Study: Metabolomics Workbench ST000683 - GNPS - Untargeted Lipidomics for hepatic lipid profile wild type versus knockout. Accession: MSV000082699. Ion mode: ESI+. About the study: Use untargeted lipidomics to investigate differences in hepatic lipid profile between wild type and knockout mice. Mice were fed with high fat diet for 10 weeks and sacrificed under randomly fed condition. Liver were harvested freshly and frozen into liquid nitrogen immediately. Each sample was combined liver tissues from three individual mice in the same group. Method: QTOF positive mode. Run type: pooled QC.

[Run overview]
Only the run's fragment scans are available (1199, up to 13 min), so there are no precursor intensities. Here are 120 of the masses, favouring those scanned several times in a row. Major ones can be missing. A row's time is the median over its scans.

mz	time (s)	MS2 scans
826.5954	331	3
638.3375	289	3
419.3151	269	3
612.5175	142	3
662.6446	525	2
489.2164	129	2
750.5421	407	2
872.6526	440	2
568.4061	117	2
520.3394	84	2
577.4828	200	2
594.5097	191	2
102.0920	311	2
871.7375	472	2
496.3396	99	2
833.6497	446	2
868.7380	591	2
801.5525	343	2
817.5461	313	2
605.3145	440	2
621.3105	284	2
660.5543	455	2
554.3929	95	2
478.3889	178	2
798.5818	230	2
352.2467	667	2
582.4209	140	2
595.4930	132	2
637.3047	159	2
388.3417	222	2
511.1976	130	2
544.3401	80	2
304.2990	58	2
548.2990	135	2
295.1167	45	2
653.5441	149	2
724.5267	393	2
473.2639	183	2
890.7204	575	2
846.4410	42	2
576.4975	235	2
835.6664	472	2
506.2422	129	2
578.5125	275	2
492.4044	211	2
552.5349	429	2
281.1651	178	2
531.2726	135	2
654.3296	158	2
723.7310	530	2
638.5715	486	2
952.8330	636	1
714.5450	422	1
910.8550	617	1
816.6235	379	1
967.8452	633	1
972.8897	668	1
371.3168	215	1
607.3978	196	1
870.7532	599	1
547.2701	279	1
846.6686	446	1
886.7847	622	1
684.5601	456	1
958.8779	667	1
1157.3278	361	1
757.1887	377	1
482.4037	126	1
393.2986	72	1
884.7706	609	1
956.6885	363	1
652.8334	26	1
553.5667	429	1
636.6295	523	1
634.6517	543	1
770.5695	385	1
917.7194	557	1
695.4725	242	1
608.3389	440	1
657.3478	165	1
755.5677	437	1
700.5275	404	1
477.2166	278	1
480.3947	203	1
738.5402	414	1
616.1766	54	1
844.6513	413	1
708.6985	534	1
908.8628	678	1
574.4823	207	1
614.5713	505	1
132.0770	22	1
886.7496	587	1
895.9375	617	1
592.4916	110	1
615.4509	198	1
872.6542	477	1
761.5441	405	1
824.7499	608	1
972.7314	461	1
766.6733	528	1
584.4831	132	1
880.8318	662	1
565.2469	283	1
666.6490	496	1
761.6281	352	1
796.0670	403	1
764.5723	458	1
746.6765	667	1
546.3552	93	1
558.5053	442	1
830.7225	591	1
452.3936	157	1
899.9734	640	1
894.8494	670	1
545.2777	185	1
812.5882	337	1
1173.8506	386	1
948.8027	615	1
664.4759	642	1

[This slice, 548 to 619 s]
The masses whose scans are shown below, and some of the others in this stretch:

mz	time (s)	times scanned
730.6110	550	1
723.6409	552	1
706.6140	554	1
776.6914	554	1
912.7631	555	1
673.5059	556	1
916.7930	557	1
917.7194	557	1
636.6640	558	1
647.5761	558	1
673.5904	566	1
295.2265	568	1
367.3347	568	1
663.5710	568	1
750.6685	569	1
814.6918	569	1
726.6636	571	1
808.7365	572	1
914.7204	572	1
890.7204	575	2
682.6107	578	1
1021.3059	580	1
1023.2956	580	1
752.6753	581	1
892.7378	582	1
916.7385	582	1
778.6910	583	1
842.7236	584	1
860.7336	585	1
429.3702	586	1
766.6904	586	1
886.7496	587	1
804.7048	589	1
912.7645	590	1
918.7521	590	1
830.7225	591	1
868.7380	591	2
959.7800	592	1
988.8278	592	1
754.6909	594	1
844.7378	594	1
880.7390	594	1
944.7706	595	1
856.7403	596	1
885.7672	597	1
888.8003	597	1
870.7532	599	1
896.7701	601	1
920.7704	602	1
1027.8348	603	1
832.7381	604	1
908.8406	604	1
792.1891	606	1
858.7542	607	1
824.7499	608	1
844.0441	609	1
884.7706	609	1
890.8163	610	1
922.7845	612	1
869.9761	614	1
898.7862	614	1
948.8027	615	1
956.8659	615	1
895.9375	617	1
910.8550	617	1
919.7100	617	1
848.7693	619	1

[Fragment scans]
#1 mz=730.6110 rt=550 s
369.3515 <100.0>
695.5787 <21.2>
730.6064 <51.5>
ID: Tentative formulas, best first: C49H80NO3+, score 0.41.

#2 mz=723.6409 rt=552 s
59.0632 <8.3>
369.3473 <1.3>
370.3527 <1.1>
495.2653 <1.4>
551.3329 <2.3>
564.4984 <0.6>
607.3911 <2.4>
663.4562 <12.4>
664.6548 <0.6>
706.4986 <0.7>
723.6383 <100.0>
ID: Best ion formula, uncertain: C47H83N2O3+. Another ion of the same compound would help confirm this.

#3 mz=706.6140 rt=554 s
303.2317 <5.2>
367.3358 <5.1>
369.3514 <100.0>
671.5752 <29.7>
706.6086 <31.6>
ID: Lipid CE 20:4;O (C47H76O3, [M+NH4]+); chains and positions are not fixed.
Fragment ions:
  303.2317 C20H31O2+
  367.3358 C27H43+
  369.3514 C27H45+
  671.5752 C47H75O2+ loss of H2O + NH3
  706.6086 C47H80NO3+ precursor

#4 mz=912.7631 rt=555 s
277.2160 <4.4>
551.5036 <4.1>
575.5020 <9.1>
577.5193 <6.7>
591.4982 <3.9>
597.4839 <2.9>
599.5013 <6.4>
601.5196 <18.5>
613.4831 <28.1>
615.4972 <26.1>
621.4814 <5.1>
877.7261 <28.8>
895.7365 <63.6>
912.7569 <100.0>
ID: Neutral losses: NH3 to 895.7365, H2O + NH3 to 877.7261. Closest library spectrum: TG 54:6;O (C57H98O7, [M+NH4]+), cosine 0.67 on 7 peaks; too weak to name it. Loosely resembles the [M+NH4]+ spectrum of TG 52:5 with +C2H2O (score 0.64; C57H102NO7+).

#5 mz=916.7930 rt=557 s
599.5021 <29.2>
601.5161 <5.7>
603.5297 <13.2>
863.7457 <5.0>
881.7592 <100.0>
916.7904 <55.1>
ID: Best ion formula, uncertain: C57H106NO7+.
Fragment ions:
  599.5021 C39H67O4+
  601.5161 C39H69O4+
  863.7457 C57H99O5+ loss of 2 H2O + NH3
  881.7592 C57H101O6+ loss of H2O + NH3
  916.7904 C57H106NO7+ precursor

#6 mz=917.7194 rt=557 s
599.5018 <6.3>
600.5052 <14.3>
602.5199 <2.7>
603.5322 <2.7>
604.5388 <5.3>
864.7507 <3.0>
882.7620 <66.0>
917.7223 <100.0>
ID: Composition C57H98NaO7+; not identified further. Another ion of the same compound would help confirm this.

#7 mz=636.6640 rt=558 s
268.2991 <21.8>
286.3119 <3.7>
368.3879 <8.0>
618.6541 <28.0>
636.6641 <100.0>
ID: Tentatively N-[(2S,3R)-3-hydroxyoctadecan-2-yl]tetracosanamide, CCCCCCCCCCCCCCCCCCCCCCCC(=O)NC(C)C(O)CCCCCCCCCCCCCCC or a related isomer (C42H85NO2, [M+H]+).
Fragment ions:
  268.2991 C18H38N+
  286.3119 C18H40NO+
  368.3879 C24H50NO+
  618.6541 C42H84NO+ loss of H2O
  636.6641 C42H86NO2+ precursor

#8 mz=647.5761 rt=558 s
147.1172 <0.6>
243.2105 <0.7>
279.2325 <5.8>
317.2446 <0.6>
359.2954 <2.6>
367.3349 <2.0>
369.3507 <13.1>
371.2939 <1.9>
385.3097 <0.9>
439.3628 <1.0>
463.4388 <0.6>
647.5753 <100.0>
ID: Composition C45H75O2+; not identified further. Likely class: Steroids and steroid derivatives.
Fragment ions:
  147.1172 C11H15+
  243.2105 C18H27+
  279.2325 C18H31O2+
  359.2954 C24H39O2+
  367.3349 C27H43+
  369.3507 C27H45+
  371.2939 C25H39O2+
  385.3097 C26H41O2+
  647.5753 C45H75O2+ precursor

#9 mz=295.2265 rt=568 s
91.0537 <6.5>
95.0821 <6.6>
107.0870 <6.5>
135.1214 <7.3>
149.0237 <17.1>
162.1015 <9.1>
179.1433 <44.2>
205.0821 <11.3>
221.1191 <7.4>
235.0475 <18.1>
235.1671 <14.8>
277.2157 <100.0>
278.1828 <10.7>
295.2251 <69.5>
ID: Composition C18H31O3+; not identified further.
Fragment ions:
  91.0537 C7H7+
  179.1433 C12H19O+
  277.2157 C18H29O2+ loss of H2O
  295.2251 C18H31O3+ precursor

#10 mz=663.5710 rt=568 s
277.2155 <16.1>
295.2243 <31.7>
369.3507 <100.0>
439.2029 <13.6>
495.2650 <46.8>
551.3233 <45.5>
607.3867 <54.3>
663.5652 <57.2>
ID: C45H75O3+; most likely C45H74O3 as [M+H]+. No structure assigned.

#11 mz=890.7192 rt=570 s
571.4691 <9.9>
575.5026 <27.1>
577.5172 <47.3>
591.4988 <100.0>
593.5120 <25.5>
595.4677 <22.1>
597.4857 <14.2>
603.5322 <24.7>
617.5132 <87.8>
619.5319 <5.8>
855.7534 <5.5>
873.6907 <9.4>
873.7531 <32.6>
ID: [M+NH4]+ of TG 54:9, C57H92O6 (rule-based lipid annotation).
Fragment ions:
  571.4691 C37H63O4+
  575.5026 C37H67O4+
  577.5172 C37H69O4+
  591.4988 C37H67O5+
  593.5120 C37H69O5+
  597.4857 C39H65O4+
  603.5322 C39H71O4+
  617.5132 C39H69O5+

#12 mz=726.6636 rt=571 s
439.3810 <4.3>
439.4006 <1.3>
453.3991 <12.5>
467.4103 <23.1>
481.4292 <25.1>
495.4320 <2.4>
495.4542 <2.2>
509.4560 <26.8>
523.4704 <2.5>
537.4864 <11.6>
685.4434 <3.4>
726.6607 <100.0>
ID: [M+NH4]+ of TG 41:0, C44H84O6 (rule-based lipid annotation). Sum composition; the individual chains are not resolved.
Fragment ions:
  467.4103 C29H55O4+
  509.4560 C32H61O4+
  523.4704 C33H63O4+
  537.4864 C34H65O4+
  726.6607 C44H88NO6+ precursor

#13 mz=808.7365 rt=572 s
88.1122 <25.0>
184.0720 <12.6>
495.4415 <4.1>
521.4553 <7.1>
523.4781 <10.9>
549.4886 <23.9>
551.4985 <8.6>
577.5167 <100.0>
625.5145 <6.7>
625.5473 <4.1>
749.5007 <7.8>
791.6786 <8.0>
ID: Composition C50H98NO6+; not identified further. Likely class: Glycerolipids.
Fragment ions:
  495.4415 C31H59O4+
  521.4553 C33H61O4+
  549.4886 C35H65O4+
  577.5167 C37H69O4+

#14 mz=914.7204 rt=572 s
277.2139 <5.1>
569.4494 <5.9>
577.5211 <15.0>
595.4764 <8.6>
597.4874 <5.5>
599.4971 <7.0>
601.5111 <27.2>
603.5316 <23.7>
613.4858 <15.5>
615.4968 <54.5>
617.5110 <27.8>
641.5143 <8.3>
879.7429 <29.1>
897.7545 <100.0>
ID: Best ion formula, uncertain: C59H96NO6+.

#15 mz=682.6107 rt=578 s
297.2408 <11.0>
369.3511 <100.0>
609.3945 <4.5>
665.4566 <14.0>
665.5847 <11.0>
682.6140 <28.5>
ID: Lipid CE 18:2;O (C45H76O3, [M+NH4]+); chains and positions are not fixed.
Fragment ions:
  297.2408 C18H33O3+
  369.3511 C27H45+
  665.5847 C45H77O3+ loss of NH3
  682.6140 C45H80NO3+ precursor

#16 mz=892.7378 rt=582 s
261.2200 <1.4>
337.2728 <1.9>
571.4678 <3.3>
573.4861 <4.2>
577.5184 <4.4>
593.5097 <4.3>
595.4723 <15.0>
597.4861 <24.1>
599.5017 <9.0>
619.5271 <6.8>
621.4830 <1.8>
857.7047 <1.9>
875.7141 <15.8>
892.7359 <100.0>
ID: [M+NH4]+ of TG 54:8, C57H94O6 (rule-based lipid annotation). Only the total of carbons and double bonds is known.
Fragment ions:
  261.2200 C18H29O+
  337.2728 C21H37O3+
  573.4861 C37H65O4+
  577.5184 C37H69O4+
  595.4723 C39H63O4+
  597.4861 C39H65O4+
  599.5017 C39H67O4+
  619.5271 C39H71O5+
  857.7047 C57H93O5+ loss of H2O + NH3
  875.7141 C57H95O6+ loss of NH3
  892.7359 C57H98NO6+ precursor

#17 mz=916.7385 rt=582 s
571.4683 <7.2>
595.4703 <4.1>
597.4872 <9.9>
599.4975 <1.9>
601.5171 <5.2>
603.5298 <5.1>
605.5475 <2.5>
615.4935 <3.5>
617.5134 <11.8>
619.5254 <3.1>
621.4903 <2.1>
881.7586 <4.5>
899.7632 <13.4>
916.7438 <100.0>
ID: [M+NH4]+ of TG 56:10, C59H94O6 (rule-based lipid annotation). Only the total of carbons and double bonds is known.
Fragment ions:
  595.4703 C39H63O4+
  597.4872 C39H65O4+
  601.5171 C39H69O4+
  605.5475 C39H73O4+
  617.5134 C39H69O5+
  621.4903 C41H65O4+
  916.7438 C59H98NO6+ precursor

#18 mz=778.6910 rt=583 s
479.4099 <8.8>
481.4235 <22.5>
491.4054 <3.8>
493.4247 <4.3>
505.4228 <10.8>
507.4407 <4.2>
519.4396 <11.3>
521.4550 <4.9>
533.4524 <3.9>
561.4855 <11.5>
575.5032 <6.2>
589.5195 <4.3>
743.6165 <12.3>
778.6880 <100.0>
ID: Level 3: TG 45:2 | C48H88O6 | [M+NH4]+. Only the total of carbons and double bonds is known.
Fragment ions:
  479.4099 C30H55O4+
  481.4235 C30H57O4+
  493.4247 C31H57O4+
  505.4228 C32H57O4+
  507.4407 C32H59O4+
  519.4396 C33H59O4+
  521.4550 C33H61O4+
  561.4855 C36H65O4+
  575.5032 C37H67O4+
  589.5195 C38H69O4+
  778.6880 C48H92NO6+ precursor

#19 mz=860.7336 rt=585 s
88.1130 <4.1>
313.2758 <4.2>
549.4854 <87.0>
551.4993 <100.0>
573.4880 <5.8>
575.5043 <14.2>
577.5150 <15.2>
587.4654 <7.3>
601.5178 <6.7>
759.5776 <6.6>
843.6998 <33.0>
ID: C53H98NO7+; most likely C53H94O7 as [M+NH4]+. No structure assigned.

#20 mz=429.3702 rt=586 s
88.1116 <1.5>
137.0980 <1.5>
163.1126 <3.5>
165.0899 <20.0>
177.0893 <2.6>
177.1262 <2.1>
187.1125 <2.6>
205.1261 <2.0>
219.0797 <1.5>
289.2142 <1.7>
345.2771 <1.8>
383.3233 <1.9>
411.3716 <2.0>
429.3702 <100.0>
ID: Best ion formula, uncertain: C29H49O2+. This scan alone may not settle the call.

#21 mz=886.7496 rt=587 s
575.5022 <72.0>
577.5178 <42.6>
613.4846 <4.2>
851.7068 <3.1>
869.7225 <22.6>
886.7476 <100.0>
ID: Best ion formula, uncertain: C55H100NO7+.
Fragment ions:
  575.5022 C37H67O4+
  577.5178 C37H69O4+
  613.4846 C39H65O5+
  869.7225 C55H97O7+ loss of NH3
  886.7476 C55H100NO7+ precursor

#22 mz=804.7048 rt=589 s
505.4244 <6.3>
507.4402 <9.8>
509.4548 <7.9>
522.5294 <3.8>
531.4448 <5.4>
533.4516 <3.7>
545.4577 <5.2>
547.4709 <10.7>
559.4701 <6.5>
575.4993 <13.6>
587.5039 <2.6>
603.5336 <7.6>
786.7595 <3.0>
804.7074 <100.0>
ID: triacylglycerol; TG 47:3; C50H90O6; [M+NH4]+. Sum composition; the individual chains are not resolved.
Fragment ions:
  505.4244 C32H57O4+
  507.4402 C32H59O4+
  509.4548 C32H61O4+
  545.4577 C35H61O4+
  547.4709 C35H63O4+
  559.4701 C36H63O4+
  587.5039 C38H67O4+
  603.5336 C39H71O4+
  804.7074 C50H94NO6+ precursor

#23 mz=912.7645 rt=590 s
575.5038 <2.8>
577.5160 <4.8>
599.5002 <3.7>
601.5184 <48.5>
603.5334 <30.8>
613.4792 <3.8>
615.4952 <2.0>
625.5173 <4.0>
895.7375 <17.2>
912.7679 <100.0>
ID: Best ion formula, uncertain: C57H102NO7+.
Fragment ions:
  575.5038 C37H67O4+
  577.5160 C37H69O4+
  599.5002 C39H67O4+
  601.5184 C39H69O4+
  603.5334 C39H71O4+
  613.4792 C39H65O5+
  615.4952 C39H67O5+
  625.5173 C41H69O4+
  895.7375 C57H99O7+ loss of NH3
  912.7679 C57H102NO7+ precursor

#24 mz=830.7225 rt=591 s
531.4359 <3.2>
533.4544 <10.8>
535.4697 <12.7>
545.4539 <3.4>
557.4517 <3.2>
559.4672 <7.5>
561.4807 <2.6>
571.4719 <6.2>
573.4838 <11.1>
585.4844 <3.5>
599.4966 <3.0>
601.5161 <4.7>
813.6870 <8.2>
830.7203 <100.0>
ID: Composition C52H96NO6+; not identified further. Likely class: Glycerolipids.
Fragment ions:
  533.4544 C34H61O4+
  535.4697 C34H63O4+
  545.4539 C35H61O4+
  571.4719 C37H63O4+
  585.4844 C38H65O4+
  601.5161 C39H69O4+
  830.7203 C52H96NO6+ precursor

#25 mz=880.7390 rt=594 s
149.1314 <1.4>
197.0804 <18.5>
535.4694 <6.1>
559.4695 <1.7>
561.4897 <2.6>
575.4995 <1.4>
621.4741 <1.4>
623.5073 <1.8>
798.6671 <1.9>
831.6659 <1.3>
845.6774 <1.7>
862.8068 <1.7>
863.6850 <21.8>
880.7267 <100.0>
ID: Composition C56H98NO6+; not identified further. Likely class: Glycerolipids. This scan alone may not settle the call.
Fragment ions:
  149.1314 C11H17+
  197.0804 C10H13O4+
  535.4694 C34H63O4+
  559.4695 C36H63O4+

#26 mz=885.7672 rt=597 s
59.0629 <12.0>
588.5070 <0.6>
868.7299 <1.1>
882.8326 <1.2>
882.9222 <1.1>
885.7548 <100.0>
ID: Best ion formula, uncertain: C55H101N2O6+. Another ion of the same compound would help confirm this.

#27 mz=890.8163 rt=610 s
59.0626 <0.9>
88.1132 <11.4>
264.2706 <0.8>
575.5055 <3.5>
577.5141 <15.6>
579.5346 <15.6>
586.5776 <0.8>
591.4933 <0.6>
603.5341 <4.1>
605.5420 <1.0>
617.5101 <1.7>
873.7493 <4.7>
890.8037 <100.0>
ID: Composition C56H108NO6+; not identified further. This scan alone may not settle the call.

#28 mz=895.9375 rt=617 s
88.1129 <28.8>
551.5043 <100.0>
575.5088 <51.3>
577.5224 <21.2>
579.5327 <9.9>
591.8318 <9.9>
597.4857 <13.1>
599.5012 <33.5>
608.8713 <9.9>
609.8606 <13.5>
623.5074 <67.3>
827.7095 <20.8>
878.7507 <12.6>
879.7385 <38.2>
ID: Fragments with one fitting formula: 88.1129 C5H14N+.

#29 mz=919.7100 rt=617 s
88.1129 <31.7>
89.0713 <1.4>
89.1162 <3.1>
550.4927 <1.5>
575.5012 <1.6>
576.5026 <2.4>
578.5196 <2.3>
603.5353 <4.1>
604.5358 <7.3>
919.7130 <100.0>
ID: Best ion formula, uncertain: C57H100KO6+. Another ion of the same compound would help confirm this.

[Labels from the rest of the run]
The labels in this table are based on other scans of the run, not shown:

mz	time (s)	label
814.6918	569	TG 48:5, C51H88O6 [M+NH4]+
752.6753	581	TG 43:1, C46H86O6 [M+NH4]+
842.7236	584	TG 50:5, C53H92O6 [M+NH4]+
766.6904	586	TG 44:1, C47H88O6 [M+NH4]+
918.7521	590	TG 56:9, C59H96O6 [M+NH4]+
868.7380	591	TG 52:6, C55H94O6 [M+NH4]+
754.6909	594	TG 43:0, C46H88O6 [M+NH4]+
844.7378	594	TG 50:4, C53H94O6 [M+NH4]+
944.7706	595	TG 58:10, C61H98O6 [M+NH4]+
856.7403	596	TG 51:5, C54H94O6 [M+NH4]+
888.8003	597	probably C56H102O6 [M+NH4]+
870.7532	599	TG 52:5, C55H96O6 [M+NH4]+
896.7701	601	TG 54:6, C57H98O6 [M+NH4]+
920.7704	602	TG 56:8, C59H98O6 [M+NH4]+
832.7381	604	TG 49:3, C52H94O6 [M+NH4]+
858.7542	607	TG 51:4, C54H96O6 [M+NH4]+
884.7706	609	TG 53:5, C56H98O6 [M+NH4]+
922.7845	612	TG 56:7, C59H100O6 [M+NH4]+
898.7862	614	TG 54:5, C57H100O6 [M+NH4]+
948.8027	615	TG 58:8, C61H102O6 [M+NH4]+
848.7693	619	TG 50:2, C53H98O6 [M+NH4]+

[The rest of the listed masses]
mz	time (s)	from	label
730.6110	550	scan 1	unknown
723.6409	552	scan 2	tentatively C47H83N2O3+
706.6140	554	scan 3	CE 20:4;O, C47H76O3 [M+NH4]+
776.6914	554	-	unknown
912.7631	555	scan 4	unknown
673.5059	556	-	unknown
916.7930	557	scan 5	tentatively C57H106NO7+
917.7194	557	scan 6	probably C57H98NaO7+
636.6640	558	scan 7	tentatively N-[(2S,3R)-3-hydroxyoctadecan-2-yl]tetracosanamide or an isomer, C42H85NO2 [M+H]+
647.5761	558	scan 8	C45H75O2+
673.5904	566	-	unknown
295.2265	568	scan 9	C18H31O3+
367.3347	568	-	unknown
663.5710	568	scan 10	probably C45H74O3 [M+H]+
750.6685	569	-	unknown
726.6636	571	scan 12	TG 41:0, C44H84O6 [M+NH4]+
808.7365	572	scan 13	C50H98NO6+
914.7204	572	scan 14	tentatively C59H96NO6+
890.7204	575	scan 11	TG 54:9, C57H92O6 [M+NH4]+
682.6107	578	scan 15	CE 18:2;O, C45H76O3 [M+NH4]+
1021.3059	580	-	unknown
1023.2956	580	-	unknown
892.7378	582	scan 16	TG 54:8, C57H94O6 [M+NH4]+
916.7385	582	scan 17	TG 56:10, C59H94O6 [M+NH4]+
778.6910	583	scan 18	TG 45:2, C48H88O6 [M+NH4]+
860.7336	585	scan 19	probably C53H94O7 [M+NH4]+
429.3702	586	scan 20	tentatively C29H49O2+
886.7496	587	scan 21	tentatively C55H100NO7+
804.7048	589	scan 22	TG 47:3, C50H90O6 [M+NH4]+
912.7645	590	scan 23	tentatively C57H102NO7+
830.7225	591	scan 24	C52H96NO6+
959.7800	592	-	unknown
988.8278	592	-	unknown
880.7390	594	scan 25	probably C56H98NO6+
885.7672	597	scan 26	tentatively C55H101N2O6+
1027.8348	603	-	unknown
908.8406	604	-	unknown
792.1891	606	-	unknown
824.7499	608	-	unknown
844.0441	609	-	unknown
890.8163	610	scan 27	probably C56H108NO6+
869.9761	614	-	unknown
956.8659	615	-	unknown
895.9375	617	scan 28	unknown
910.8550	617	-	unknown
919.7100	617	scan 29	tentatively C57H100KO6+